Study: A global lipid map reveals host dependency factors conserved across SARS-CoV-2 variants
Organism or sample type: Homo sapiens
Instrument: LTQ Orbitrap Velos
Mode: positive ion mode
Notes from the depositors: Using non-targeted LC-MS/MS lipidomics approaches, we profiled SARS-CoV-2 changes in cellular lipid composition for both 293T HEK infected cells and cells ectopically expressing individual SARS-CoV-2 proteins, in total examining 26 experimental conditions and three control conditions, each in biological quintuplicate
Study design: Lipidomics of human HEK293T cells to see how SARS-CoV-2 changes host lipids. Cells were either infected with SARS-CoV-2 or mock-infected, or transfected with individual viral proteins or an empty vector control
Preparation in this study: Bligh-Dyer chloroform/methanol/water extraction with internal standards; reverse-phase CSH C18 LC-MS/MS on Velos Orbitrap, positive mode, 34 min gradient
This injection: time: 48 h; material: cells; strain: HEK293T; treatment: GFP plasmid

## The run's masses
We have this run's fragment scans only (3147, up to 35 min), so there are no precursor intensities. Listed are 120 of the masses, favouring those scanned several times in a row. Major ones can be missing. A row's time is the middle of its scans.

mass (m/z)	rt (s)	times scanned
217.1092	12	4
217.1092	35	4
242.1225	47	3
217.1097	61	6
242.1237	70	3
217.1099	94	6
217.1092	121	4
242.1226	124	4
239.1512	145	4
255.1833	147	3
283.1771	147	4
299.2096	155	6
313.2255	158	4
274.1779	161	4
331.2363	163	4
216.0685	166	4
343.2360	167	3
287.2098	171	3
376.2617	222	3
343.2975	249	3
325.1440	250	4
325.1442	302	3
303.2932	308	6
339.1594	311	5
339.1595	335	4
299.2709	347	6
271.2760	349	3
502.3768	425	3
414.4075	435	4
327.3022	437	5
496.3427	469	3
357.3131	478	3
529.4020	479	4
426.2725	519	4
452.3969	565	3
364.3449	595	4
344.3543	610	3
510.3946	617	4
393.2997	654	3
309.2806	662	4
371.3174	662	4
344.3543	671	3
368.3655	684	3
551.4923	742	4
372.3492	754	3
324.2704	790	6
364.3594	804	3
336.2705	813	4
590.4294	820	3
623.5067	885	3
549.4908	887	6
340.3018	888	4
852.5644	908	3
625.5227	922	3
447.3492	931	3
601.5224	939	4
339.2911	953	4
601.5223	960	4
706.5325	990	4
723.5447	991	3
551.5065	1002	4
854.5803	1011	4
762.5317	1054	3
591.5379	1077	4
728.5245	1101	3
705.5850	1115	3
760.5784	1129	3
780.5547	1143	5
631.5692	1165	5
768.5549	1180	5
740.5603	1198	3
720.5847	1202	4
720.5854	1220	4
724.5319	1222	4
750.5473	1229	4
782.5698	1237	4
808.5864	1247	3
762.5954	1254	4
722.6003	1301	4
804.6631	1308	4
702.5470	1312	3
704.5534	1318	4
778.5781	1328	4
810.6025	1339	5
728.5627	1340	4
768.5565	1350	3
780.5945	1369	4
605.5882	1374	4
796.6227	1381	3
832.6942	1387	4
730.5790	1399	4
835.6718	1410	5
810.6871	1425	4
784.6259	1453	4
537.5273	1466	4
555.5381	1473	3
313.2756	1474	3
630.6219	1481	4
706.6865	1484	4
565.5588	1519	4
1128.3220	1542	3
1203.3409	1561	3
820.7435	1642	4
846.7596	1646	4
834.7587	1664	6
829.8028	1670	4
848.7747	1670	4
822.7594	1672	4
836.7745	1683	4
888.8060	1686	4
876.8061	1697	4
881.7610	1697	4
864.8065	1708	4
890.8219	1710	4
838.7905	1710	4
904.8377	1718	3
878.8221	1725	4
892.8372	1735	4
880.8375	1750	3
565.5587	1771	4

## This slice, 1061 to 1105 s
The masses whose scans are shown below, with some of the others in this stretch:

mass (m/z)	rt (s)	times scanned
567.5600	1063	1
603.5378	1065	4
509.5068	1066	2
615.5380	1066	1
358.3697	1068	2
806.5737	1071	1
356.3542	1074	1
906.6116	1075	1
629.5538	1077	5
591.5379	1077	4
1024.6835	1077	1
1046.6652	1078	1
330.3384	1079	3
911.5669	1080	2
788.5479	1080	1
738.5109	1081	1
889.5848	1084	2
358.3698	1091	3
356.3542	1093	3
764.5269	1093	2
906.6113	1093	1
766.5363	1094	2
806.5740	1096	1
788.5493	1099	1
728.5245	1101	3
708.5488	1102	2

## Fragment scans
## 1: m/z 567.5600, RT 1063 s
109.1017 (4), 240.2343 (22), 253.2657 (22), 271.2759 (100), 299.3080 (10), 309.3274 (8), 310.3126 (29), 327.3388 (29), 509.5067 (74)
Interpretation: Tentative formulas, best first: C34H71N4O2+, score 0.52. The first would be C34H70N4O2 as [M+H]+. If C34H71N4O2+: peaks explained: 509.5067 C32H65N2O2+, 327.3388 C20H43N2O+, 310.3126 C20H40NO+, 309.3274 C20H41N2+, 299.3080 C18H39N2O+, 271.2759 C16H35N2O+, 253.2657 C16H33N2+, 240.2343 C15H30NO+, 109.1017 C8H13+.

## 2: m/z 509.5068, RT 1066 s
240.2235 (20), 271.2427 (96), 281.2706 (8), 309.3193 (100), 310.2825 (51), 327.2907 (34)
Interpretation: The ion is C32H65N2O2+. This scan alone may not settle the call. Some main peaks are unassigned, so the spectrum may be mixed.

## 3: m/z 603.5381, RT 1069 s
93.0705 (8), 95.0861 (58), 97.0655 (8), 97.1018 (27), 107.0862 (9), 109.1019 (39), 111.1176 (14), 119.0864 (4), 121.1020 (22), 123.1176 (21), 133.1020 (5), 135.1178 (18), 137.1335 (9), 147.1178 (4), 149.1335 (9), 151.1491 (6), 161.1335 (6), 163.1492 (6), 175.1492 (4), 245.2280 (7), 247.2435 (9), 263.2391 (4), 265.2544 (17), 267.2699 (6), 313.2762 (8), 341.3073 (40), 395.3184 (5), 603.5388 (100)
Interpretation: C39H71O4+; most likely C39H72O5 as [M+H-H2O]+. No structure assigned. Confidence 0.89.
Peaks:
603.5388 = C39H71O4+ (precursor)
395.3184 = C24H43O4+
341.3073 = C21H41O3+
313.2762 = C19H37O3+
267.2699 = C18H35O+
265.2544 = C18H33O+
263.2391 = C18H31O+
247.2435 = C18H31+
245.2280 = C18H29+
175.1492 = C13H19+
163.1492 = C12H19+
161.1335 = C12H17+
151.1491 = C11H19+
149.1335 = C11H17+
147.1178 = C11H15+
137.1335 = C10H17+
135.1178 = C10H15+
133.1020 = C10H13+
123.1176 = C9H15+
121.1020 = C9H13+
119.0864 = C9H11+
111.1176 = C8H15+
109.1019 = C8H13+
107.0862 = C8H11+
97.1018 = C7H13+
97.0655 = C6H9O+
95.0861 = C7H11+
93.0705 = C7H9+

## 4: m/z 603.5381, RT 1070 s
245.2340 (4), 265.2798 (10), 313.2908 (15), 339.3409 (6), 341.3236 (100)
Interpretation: Ion formula probably C39H71O4+. This scan alone may not settle the call.

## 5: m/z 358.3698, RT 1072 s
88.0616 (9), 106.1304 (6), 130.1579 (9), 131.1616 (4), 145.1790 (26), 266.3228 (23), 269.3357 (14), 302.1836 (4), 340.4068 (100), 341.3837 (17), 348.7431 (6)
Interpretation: Ion formula probably C22H48NO2+. Some main peaks are unassigned, so the spectrum may be mixed.

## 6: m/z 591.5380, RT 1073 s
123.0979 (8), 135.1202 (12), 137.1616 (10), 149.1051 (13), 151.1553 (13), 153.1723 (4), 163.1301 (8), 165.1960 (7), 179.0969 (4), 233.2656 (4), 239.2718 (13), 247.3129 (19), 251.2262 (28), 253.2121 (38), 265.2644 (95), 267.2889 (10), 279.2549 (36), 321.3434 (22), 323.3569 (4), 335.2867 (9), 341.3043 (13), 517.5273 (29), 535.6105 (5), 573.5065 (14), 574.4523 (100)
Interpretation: Ion formula probably C38H71O4+. Some main peaks are unassigned, so the spectrum may be mixed.

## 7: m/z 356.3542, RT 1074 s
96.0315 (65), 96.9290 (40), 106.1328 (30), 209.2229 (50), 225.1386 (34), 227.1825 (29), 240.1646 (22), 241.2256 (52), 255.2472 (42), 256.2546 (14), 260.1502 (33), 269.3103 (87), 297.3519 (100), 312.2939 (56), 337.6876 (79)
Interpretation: The ion is C22H46NO2+.

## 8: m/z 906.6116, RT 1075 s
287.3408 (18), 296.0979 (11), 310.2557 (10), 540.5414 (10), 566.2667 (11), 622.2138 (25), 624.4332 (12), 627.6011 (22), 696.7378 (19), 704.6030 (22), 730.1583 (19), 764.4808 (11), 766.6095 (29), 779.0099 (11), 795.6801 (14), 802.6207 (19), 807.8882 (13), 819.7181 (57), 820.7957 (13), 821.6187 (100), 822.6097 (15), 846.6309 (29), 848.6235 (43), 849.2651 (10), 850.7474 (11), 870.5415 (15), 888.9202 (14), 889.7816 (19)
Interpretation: Ion formula probably C47H89NO13P+. This scan alone may not settle the call.

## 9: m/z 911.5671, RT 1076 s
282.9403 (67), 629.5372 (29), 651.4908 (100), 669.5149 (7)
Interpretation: Tentatively the lipid PI 38:3 (C47H85O13P, [M+Na]+). This scan alone may not settle the call. Confidence 0.69.
Peaks:
669.5149 = C42H69O6+
651.4908 = C40H69NaO3P+
629.5372 = C37H73O7+

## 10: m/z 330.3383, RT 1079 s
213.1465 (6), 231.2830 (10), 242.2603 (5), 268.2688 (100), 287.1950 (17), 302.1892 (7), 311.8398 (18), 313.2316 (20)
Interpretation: Ion formula probably C20H44NO2+. Some main peaks are unassigned, so the spectrum may be mixed.

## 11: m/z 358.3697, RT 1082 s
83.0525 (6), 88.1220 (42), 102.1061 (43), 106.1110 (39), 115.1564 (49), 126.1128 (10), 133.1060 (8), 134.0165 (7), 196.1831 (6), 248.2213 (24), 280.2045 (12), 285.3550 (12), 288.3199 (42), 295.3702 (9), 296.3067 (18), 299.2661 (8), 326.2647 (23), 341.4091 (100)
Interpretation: Ion formula probably C22H48NO2+.

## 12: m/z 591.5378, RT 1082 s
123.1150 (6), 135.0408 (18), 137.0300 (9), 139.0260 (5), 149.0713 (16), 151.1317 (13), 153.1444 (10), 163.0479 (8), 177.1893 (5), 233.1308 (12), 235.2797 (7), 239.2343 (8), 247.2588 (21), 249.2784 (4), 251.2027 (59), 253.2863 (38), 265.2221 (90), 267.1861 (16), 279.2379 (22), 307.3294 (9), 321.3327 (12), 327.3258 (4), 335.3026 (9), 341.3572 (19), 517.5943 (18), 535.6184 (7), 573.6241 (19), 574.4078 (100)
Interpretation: Ion formula probably C38H71O4+. Some main peaks are unassigned, so the spectrum may be mixed.

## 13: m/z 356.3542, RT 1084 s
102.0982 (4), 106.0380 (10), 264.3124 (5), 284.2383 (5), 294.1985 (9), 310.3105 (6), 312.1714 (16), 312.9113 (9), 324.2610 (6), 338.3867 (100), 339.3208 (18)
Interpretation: The ion is C22H46NO2+. Some main peaks are unassigned, so the spectrum may be mixed.

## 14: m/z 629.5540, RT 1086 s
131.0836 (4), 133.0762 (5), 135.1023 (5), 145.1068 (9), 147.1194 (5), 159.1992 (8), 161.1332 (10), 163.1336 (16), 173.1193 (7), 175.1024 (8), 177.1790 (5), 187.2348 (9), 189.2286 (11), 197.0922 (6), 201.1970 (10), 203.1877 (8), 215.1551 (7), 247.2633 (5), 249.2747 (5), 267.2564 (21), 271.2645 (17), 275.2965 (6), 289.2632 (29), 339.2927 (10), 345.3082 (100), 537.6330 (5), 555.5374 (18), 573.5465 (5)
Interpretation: Ion formula probably C41H73O4+. Some main peaks are unassigned, so the spectrum may be mixed.

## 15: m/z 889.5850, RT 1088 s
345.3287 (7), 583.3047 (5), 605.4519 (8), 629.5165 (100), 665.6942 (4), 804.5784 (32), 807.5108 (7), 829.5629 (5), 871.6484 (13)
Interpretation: This mass peaks at the same time as that of scan 9, and together they fit one molecule, C47H85O13P, as [M+Na]+ there and [M+H]+ here. Tentatively the lipid PI 38:3 (C47H85O13P, [M+H]+). This scan alone may not settle the call. Confidence 0.69.
Peaks:
829.5629 = C45H82O11P+ loss of C2H4O2
804.5784 = C47H80O10+•
629.5165 = C40H69O5+

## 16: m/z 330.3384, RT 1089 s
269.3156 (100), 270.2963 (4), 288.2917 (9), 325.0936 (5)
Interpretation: The ion is C20H44NO2+. Some main peaks are unassigned, so the spectrum may be mixed.

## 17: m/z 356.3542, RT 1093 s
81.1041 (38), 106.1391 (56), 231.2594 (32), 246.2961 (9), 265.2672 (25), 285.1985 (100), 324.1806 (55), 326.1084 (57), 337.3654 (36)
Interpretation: The ion is C22H46NO2+.

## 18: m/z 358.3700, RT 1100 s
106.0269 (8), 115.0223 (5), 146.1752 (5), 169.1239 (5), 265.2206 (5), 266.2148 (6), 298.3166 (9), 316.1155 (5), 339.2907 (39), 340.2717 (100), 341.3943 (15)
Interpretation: Ion formula probably C22H48NO2+. Some main peaks are unassigned, so the spectrum may be mixed.

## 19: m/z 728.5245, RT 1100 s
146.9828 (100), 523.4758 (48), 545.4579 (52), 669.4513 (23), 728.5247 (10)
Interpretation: C38H76NNaO8P+; most likely C38H76NO8P as [M+Na]+. No structure assigned. Confidence 0.90. Likely class: Glycerophospholipids.
Peaks:
728.5247 = C38H76NNaO8P+ (precursor)
669.4513 = C35H67NaO8P+ loss of C3H9N
545.4579 = C33H62NaO4+ loss of C5H14NO4P
523.4758 = C33H63O4+
146.9828 = C2H5NaO4P+

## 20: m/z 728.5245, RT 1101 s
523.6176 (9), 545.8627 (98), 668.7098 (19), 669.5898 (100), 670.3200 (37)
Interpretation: The ion is C38H76NNaO8P+. This scan alone may not settle the call. Some main peaks are unassigned, so the spectrum may be mixed.

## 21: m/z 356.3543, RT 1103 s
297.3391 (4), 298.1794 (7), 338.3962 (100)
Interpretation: Ion formula probably C22H46NO2+. Some main peaks are unassigned, so the spectrum may be mixed.

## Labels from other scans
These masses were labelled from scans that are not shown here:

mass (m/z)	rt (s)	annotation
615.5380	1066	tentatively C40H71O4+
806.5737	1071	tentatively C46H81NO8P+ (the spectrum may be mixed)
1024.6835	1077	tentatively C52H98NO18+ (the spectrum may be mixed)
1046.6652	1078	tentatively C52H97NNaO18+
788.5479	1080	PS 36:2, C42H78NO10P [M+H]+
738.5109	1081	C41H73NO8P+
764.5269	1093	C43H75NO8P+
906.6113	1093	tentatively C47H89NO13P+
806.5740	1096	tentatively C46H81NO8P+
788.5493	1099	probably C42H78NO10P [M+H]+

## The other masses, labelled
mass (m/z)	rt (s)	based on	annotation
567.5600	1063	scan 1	no label
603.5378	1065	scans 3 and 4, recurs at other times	probably C39H72O5 [M+H-H2O]+ (perhaps background, or a peak's tail)
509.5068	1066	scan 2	probably C32H65N2O2+ (the spectrum may be mixed)
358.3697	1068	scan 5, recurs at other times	tentatively C22H48NO2+ (the spectrum may be mixed) (perhaps background, or a peak's tail)
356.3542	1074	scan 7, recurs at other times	probably C22H46NO2+ (perhaps background, or a peak's tail)
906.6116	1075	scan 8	tentatively C47H89NO13P+
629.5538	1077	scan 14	tentatively C41H73O4+ (the spectrum may be mixed)
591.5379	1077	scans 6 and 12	tentatively C38H71O4+ (the spectrum may be mixed)
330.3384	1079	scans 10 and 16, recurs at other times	tentatively C20H44NO2+ (the spectrum may be mixed) (perhaps background, or a peak's tail)
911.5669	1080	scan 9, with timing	probably [M+Na]+ of the molecule that gives 889.5848 (tentatively PI 38:3)
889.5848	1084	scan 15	tentatively PI 38:3, C47H85O13P [M+H]+
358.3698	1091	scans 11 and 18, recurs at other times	tentatively C22H48NO2+ (perhaps background, or a peak's tail)
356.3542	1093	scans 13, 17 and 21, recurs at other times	probably C22H46NO2+ (the spectrum may be mixed) (perhaps background, or a peak's tail)
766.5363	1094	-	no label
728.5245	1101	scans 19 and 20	probably C38H76NO8P [M+Na]+
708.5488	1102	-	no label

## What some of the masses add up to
- At 1084 s, 2 masses probably come from one molecule, tentatively PI 38:3 (C47H85O13P): 889.5848 [M+H]+ and 911.5669 [M+Na]+.